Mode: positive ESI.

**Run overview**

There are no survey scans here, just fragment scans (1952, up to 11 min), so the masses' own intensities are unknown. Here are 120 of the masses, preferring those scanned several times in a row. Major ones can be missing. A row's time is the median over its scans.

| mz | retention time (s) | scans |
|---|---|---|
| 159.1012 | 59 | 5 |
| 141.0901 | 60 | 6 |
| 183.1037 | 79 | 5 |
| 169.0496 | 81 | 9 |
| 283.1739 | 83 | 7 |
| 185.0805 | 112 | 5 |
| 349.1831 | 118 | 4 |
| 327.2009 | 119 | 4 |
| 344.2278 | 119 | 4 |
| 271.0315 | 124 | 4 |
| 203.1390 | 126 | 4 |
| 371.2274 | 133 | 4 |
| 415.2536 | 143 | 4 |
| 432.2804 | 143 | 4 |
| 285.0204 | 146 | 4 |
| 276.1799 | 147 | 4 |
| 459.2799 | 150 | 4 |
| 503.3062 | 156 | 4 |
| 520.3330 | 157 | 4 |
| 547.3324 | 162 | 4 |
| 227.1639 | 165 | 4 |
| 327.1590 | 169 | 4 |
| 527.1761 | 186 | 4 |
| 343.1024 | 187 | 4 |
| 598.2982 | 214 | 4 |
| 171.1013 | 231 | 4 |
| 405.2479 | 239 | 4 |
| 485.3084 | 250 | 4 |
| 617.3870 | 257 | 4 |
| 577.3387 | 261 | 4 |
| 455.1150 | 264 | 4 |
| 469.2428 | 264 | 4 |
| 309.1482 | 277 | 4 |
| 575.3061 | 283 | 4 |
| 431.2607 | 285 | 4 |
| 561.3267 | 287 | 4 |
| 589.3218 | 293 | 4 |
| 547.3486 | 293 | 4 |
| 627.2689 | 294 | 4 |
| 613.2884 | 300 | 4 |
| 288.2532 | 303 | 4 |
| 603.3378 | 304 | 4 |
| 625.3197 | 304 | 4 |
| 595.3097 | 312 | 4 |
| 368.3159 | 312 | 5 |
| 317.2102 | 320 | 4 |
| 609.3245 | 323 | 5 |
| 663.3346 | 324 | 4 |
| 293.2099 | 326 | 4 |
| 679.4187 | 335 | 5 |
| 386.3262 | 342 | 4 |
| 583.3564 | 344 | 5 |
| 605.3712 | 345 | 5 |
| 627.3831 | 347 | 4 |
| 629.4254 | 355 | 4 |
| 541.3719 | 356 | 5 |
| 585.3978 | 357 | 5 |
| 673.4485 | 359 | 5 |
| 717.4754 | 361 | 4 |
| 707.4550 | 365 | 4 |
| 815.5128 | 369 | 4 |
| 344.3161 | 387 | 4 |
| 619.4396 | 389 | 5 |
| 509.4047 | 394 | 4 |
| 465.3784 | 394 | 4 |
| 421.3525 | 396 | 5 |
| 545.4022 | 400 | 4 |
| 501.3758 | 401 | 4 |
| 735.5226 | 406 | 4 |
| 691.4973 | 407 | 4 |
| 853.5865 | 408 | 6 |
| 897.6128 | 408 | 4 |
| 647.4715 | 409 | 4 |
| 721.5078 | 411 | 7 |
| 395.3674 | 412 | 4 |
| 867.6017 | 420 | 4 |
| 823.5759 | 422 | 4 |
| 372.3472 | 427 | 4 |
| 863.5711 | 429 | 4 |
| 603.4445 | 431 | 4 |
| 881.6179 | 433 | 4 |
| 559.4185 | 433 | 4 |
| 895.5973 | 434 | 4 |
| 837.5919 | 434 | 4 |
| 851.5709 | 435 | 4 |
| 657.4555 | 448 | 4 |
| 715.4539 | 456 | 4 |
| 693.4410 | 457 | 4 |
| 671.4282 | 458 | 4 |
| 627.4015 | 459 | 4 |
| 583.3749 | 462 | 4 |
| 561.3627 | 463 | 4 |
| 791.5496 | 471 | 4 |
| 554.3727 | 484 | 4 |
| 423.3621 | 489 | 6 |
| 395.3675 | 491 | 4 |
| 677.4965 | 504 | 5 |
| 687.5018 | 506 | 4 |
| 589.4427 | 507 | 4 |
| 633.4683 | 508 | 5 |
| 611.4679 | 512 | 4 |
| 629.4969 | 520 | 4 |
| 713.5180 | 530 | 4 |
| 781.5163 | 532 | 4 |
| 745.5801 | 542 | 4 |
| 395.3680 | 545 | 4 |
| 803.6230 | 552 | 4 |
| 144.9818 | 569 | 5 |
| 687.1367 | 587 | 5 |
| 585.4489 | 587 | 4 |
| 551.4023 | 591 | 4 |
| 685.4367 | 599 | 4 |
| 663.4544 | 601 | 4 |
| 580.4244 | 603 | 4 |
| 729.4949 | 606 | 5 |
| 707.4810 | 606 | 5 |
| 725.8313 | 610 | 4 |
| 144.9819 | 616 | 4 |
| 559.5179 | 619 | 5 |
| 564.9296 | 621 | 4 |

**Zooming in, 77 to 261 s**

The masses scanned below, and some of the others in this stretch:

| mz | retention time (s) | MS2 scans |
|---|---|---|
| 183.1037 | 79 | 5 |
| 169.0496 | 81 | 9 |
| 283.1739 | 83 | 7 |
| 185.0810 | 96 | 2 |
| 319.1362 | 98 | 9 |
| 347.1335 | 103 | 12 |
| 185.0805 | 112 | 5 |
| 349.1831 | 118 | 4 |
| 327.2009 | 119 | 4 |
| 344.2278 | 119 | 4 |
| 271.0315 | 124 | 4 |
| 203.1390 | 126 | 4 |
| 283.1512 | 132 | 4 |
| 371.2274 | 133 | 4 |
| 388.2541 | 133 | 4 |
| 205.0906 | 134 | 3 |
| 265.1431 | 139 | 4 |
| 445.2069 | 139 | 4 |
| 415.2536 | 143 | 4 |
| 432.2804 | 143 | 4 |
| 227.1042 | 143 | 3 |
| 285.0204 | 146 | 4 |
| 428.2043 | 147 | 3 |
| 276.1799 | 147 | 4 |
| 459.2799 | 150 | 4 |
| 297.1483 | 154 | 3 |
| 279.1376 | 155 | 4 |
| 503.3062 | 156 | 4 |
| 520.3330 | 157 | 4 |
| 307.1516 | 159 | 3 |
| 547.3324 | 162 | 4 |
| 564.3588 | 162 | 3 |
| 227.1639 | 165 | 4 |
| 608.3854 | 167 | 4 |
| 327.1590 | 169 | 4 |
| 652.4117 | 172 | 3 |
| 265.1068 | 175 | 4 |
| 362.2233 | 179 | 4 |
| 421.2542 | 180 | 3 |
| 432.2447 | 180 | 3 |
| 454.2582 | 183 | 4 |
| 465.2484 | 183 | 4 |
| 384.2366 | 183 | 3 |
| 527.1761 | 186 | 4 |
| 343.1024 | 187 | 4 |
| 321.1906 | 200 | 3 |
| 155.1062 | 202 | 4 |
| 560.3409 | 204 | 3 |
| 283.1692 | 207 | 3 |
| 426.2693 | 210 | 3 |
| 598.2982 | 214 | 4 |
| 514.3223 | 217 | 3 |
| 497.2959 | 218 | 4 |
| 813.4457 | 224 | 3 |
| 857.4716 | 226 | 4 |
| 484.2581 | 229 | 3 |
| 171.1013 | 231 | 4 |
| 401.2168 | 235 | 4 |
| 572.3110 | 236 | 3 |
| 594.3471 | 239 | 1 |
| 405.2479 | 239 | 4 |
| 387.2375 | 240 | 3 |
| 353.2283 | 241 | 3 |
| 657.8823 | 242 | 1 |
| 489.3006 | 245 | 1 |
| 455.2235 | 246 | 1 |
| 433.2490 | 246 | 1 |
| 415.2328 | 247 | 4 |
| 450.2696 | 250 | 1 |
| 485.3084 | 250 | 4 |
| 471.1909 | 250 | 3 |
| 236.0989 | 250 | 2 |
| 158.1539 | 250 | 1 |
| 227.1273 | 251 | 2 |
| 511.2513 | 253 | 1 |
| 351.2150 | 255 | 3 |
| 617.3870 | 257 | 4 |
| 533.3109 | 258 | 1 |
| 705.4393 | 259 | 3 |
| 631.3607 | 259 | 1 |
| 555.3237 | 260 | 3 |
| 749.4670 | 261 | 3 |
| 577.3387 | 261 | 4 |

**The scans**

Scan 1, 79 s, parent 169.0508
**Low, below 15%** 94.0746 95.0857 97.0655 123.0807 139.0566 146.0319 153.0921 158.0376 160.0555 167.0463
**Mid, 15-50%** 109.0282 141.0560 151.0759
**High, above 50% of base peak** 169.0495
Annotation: Neutral losses: CO to 141.0560. Low-mass fragments fit 109.0282 C6H5O2+.

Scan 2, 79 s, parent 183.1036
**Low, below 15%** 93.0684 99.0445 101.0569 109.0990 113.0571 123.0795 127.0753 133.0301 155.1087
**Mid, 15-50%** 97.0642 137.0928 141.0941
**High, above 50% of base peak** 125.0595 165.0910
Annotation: Low-mass fragments fit 99.0445 C5H7O2+.

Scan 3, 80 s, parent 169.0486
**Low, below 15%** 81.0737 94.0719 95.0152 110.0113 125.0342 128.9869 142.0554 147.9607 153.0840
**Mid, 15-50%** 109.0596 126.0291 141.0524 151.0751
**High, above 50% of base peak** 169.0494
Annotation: Ion formula probably C8H9O4+. A better scan would help confirm this.

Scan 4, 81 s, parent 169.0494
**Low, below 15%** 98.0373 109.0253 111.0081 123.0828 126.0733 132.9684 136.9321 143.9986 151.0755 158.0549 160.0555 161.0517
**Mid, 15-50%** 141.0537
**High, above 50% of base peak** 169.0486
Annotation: Likely formula C8H8O4 ([M+H]+, ion C8H9O4+).

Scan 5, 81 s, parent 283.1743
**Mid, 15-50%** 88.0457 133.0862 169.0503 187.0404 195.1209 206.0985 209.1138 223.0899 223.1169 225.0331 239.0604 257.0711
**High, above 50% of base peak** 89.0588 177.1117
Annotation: [M+H]+ of C12H26O7; a weak lead is Hexaethylene glycol, OCCOCCOCCOCCOCCOCCO or something close to it.

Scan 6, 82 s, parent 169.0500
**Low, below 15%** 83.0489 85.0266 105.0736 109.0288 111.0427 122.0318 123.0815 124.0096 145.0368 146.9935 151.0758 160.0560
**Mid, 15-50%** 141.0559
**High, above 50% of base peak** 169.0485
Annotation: Ion formula C8H9O4+; adduct and structure open. A better scan would help confirm this.

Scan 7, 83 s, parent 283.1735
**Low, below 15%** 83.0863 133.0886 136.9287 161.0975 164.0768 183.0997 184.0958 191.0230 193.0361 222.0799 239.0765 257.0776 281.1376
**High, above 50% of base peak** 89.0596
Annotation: [M+H]+ of C12H26O7; best candidate, uncertain: Hexaethylene glycol, OCCOCCOCCOCCOCCOCCO. A better scan would help confirm this.
Possible structures for C12H26O7 [M+H]+ (probability): 0.54 Hexaethylene glycol, OCCOCCOCCOCCOCCOCCO; 0.46 none of these
Peak assignments: m/z 89.0596 C4H9O2+; m/z 83.0863 C6H11+

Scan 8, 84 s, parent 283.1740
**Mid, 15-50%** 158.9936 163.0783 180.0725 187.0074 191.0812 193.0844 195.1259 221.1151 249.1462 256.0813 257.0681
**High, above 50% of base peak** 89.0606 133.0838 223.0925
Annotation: Ion formula probably C12H27O7+. A better scan would help confirm this.

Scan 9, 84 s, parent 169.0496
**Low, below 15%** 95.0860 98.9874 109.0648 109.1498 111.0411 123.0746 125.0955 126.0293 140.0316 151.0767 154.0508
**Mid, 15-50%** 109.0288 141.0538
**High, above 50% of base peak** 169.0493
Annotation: Likely formula C8H8O4 ([M+H]+, ion C8H9O4+).

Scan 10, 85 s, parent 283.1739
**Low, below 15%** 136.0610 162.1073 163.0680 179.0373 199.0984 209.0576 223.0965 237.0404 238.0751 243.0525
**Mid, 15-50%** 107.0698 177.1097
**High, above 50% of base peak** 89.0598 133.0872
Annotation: Ion formula C12H27O7+; adduct and structure open. A better scan would help confirm this.

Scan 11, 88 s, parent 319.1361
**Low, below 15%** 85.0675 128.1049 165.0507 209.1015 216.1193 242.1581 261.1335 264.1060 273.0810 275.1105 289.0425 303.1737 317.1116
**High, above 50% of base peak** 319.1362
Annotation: Ion formula probably C12H24NaO8+. This spectrum alone may not be enough to confirm it.

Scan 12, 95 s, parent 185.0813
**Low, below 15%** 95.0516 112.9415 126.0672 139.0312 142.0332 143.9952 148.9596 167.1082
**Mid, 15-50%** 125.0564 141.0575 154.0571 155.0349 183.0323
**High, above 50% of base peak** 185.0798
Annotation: Ion formula C9H13O4+; adduct and structure open. A better scan would help confirm this.

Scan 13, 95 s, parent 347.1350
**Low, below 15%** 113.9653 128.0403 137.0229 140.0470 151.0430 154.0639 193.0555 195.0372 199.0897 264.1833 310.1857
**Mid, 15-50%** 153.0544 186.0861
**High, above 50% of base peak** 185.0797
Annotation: Ion formula probably C15H23O9+.
Peak assignments: m/z 185.0797 C9H13O4+; m/z 153.0544 C8H9O3+; m/z 137.0229 C7H5O3+

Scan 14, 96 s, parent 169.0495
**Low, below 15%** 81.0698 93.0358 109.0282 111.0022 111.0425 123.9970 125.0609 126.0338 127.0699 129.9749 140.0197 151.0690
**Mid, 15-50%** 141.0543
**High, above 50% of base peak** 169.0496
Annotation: Likely formula C8H8O4 ([M+H]+, ion C8H9O4+). A better scan would help confirm this.
Possible structures for C8H8O4 [M+H]+ (probability): 0.23 2,6-Dimethoxyquinone, COC1=CC(=O)C=C(OC)C1=O; 0.08 3-hydroxy-4-methoxy-6-oxocyclohexa-2,4-diene-1-carbaldehyde, COC1=CC(=O)C(C=O)C=C1O; 0.05 3-methoxy-5-methylcyclohex-5-ene-1,2,4-trione, COC1C(=O)C(=O)C=C(C)C1=O; 0.64 none of these
Peak assignments: m/z 169.0496 C8H9O4+ (precursor); m/z 141.0543 C7H9O3+ (CO lost); m/z 109.0282 C6H5O2+ (C2H4O2 lost); m/z 81.0698 C6H9+ (C2O4 lost)

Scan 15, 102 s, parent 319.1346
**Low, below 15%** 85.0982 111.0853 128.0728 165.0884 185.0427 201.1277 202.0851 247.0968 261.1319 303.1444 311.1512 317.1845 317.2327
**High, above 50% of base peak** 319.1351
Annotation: Ion formula probably C12H24NaO8+. A better scan would help confirm this.

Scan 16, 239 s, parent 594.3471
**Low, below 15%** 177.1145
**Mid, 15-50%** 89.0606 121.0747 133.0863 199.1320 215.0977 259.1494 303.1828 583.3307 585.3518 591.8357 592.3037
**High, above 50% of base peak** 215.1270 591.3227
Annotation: Low-mass fragments fit 133.0863 C6H13O3+.

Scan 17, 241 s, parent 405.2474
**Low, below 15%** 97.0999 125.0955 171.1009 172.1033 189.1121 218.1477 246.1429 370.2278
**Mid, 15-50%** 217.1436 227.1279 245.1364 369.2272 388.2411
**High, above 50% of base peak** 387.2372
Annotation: Ion formula probably C20H37O8+.
Peak assignments: m/z 387.2372 C20H35O7+ (H2O lost); m/z 369.2272 C20H33O6+ (2 H2O lost); m/z 227.1279 C12H19O4+; m/z 217.1436 C11H21O4+; m/z 189.1121 C9H17O4+; m/z 171.1009 C9H15O3+; m/z 125.0955 C8H13O+

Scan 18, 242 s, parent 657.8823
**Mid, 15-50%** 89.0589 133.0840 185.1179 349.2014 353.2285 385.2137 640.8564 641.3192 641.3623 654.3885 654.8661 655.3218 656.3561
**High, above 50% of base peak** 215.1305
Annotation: Neutral losses: NH3 to 640.8564. Low-mass fragments fit 89.0589 C4H9O2+.

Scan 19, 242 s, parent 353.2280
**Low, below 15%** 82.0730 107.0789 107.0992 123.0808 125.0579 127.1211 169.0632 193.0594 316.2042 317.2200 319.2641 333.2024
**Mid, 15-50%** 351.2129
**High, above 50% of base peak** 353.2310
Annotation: Low-mass fragments fit 123.0808 C8H11O+.

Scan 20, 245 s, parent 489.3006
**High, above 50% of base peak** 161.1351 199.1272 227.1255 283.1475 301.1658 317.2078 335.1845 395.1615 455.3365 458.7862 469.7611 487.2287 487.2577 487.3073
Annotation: Ion formula probably C27H46NaO4S+. Some main peaks are unassigned, so the spectrum may be mixed.

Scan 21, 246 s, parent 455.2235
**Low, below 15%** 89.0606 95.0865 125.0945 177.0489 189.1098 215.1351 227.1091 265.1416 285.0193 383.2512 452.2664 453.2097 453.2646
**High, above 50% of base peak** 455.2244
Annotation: Ion formula probably C21H36NaO9+. A better scan would help confirm this.

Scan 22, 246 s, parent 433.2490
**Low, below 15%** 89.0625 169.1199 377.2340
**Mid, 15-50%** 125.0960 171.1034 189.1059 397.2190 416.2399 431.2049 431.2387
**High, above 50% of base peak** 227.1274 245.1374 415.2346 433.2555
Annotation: Low-mass fragments fit 125.0960 C8H13O+.

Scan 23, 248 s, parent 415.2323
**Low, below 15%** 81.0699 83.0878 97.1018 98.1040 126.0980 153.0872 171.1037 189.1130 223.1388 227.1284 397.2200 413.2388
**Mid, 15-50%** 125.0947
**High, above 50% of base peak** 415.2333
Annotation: Ion formula C21H35O8+; adduct and structure open. Another ion of the same compound would help confirm this.

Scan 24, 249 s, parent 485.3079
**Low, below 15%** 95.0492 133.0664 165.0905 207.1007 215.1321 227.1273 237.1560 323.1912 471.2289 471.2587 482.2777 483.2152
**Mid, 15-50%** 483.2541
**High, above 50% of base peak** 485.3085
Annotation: Low-mass fragments fit 95.0492 C6H7O+.

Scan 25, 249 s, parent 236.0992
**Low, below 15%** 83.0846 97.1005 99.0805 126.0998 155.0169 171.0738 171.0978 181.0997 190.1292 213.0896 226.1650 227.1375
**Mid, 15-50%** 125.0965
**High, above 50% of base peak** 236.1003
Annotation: Low-mass fragments fit 99.0805 C6H11O+, 83.0846 C6H11+.

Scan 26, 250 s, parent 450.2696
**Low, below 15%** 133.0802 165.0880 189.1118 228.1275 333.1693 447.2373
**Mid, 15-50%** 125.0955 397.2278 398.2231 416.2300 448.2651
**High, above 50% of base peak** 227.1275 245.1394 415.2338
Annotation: Ion formula C21H40NO9+; adduct and structure open. A better scan would help confirm this.

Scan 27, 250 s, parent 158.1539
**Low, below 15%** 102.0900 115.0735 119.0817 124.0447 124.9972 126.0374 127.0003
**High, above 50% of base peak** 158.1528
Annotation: Ion formula probably C9H20NO+.

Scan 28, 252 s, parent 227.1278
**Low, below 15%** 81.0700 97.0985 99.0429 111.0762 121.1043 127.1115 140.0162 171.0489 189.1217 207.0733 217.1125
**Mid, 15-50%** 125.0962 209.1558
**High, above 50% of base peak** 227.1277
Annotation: Ion formula C12H19O4+; adduct and structure open.

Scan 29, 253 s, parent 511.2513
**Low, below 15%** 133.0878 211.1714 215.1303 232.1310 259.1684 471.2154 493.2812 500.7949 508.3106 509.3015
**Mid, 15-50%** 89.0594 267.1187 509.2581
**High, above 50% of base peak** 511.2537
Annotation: Low-mass fragments fit 89.0594 C4H9O2+.

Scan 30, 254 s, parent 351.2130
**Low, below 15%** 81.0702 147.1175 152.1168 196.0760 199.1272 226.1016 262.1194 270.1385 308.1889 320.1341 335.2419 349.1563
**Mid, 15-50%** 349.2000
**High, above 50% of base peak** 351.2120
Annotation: Ion formula probably C18H32NaO5+. A better scan would help confirm this.

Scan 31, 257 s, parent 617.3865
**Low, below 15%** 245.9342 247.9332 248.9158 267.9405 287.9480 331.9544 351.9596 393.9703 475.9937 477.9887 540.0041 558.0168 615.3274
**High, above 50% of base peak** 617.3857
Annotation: Ion formula probably C30H58NaO11+. A better scan would help confirm this.

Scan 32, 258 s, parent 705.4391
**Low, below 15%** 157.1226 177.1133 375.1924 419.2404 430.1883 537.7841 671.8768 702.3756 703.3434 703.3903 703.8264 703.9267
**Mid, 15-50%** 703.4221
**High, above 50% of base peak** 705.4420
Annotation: Low-mass fragments fit 157.1226 C9H17O2+.

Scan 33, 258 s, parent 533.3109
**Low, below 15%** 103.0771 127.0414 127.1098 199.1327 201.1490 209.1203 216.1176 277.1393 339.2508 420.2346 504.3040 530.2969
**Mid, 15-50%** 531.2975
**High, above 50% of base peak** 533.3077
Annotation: Ion formula probably C30H45O8+. A better scan would help confirm this.

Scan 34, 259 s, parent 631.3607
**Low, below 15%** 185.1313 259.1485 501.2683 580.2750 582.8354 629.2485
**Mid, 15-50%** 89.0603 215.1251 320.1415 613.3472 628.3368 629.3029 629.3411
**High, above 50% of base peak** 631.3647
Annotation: Neutral losses: H2O to 613.3472.

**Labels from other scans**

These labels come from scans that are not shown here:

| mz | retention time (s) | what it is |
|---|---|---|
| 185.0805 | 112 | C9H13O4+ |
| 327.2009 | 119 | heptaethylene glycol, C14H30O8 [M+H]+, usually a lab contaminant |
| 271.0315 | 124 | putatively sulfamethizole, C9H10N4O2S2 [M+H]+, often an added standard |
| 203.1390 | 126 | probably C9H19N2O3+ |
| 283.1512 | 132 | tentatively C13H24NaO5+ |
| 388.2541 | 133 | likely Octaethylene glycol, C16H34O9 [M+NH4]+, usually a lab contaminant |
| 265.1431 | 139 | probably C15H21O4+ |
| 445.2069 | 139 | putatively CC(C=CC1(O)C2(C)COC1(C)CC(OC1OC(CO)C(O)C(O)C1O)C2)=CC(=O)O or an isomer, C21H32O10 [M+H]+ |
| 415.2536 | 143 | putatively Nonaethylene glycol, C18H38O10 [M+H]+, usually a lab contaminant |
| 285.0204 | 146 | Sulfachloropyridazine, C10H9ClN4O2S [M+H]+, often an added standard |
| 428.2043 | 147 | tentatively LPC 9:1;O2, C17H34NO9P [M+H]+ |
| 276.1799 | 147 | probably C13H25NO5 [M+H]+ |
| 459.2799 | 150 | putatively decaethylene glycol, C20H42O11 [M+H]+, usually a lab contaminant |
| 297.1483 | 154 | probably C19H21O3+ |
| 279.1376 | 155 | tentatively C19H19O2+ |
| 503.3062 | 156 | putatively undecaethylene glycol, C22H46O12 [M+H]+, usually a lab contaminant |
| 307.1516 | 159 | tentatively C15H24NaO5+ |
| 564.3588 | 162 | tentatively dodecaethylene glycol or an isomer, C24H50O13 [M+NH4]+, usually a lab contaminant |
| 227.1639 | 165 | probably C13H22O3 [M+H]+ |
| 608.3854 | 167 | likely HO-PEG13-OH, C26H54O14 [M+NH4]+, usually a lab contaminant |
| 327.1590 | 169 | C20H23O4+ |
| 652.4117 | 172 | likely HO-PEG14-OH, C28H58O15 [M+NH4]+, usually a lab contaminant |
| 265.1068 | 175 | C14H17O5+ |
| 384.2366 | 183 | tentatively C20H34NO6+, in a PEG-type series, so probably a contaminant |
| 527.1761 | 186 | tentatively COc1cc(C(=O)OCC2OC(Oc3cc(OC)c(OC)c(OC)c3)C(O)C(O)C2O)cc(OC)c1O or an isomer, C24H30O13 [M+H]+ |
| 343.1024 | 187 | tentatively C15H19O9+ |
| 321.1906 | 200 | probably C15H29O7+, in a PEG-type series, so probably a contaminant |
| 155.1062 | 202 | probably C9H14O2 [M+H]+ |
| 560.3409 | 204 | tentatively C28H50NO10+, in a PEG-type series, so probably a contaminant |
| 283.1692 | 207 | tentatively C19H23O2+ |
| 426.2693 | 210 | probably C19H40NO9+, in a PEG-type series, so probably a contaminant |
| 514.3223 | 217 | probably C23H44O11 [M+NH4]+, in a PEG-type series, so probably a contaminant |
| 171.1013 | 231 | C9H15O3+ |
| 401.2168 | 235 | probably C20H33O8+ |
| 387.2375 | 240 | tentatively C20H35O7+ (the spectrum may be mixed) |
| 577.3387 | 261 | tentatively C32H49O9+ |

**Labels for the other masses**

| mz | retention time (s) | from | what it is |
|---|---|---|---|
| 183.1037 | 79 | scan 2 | unassigned |
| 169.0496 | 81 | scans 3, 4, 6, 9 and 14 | probably C8H8O4 [M+H]+ |
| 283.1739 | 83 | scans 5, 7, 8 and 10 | tentatively Hexaethylene glycol or an isomer, C12H26O7 [M+H]+, usually a lab contaminant |
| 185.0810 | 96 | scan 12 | probably C9H13O4+ |
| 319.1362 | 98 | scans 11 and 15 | tentatively C12H24NaO8+ |
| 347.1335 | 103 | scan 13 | tentatively C15H23O9+ |
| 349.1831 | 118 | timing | probably [M+Na]+ of the molecule that gives 327.2009 (heptaethylene glycol), usually a lab contaminant |
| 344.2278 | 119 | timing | probably [M+NH4]+ of the molecule that gives 327.2009 (heptaethylene glycol), usually a lab contaminant |
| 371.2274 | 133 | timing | probably [M+H]+ of the molecule that gives 388.2541 (likely Octaethylene glycol), usually a lab contaminant |
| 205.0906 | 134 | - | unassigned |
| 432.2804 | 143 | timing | probably [M+NH4]+ of the molecule that gives 415.2536 (putatively Nonaethylene glycol), usually a lab contaminant |
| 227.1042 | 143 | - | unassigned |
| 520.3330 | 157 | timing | probably [M+NH4]+ of the molecule that gives 503.3062 (putatively undecaethylene glycol), usually a lab contaminant |
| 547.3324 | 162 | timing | probably [M+H]+ of the molecule that gives 564.3588 (tentatively dodecaethylene glycol or an isomer), usually a lab contaminant |
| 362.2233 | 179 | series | likely a PEG-type polymer or detergent, in a series 44.026 Da apart in neutral mass |
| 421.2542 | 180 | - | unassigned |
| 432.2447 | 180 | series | likely a PEG-type polymer or detergent, in a series 44.026 Da apart in neutral mass |
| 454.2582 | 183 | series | likely a PEG-type polymer or detergent, in a series 44.026 Da apart in neutral mass |
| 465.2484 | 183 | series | likely a PEG-type polymer or detergent, in a series 44.026 Da apart in neutral mass |
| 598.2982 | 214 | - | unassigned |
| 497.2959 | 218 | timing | probably [M+H]+ of the molecule that gives 514.3223 (C23H44O11), in a PEG-type series, so probably a contaminant |
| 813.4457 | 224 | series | likely a PEG-type polymer or detergent, in a series 44.026 Da apart in neutral mass |
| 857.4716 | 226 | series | likely a PEG-type polymer or detergent, in a series 44.026 Da apart in neutral mass |
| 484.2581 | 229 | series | likely a PEG-type polymer or detergent, in a series 44.026 Da apart in neutral mass |
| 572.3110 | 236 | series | likely a PEG-type polymer or detergent, in a series 44.026 Da apart in neutral mass |
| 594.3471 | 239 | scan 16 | unassigned |
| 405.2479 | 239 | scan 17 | tentatively C20H37O8+ |
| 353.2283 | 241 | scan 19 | unassigned |
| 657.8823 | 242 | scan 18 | unassigned |
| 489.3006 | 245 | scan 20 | tentatively C27H46NaO4S+ (the spectrum may be mixed) |
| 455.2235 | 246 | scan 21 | tentatively C21H36NaO9+ |
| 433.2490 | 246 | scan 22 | unassigned |
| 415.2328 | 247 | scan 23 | probably C21H35O8+ |
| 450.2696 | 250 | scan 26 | probably C21H40NO9+ |
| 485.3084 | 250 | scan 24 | unassigned |
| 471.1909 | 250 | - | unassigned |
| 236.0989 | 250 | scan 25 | unassigned |
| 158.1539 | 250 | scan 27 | tentatively C9H20NO+ |
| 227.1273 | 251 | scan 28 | probably C12H19O4+ |
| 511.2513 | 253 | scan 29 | unassigned |
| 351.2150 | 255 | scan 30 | tentatively C18H32NaO5+ |
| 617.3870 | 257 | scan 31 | tentatively C30H58NaO11+ |
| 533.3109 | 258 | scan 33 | tentatively C30H45O8+ |
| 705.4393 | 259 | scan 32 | unassigned |
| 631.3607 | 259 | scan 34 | unassigned |
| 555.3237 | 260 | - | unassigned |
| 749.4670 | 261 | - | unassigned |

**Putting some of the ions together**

- At 119 s, 3 masses probably come from one molecule, heptaethylene glycol (C14H30O8), usually a lab contaminant: 327.2009 [M+H]+, 349.1831 [M+Na]+ and 344.2278 [M+NH4]+.
- At 133 s, 2 masses probably come from one molecule, likely Octaethylene glycol (C16H34O9), usually a lab contaminant: 388.2541 [M+NH4]+ and 371.2274 [M+H]+.
- At 143 s, 2 masses probably come from one molecule, putatively Nonaethylene glycol (C18H38O10), usually a lab contaminant: 415.2536 [M+H]+ and 432.2804 [M+NH4]+.
- At 156 s, 2 masses probably come from one molecule, putatively undecaethylene glycol (C22H46O12), usually a lab contaminant: 503.3062 [M+H]+ and 520.3330 [M+NH4]+.
- At 162 s, 2 masses probably come from one molecule, tentatively dodecaethylene glycol or an isomer (C24H50O13), usually a lab contaminant: 564.3588 [M+NH4]+ and 547.3324 [M+H]+.
- At 217 s, 2 masses probably come from one molecule, C23H44O11, in a PEG-type series, so probably a contaminant: 514.3223 [M+NH4]+ and 497.2959 [M+H]+.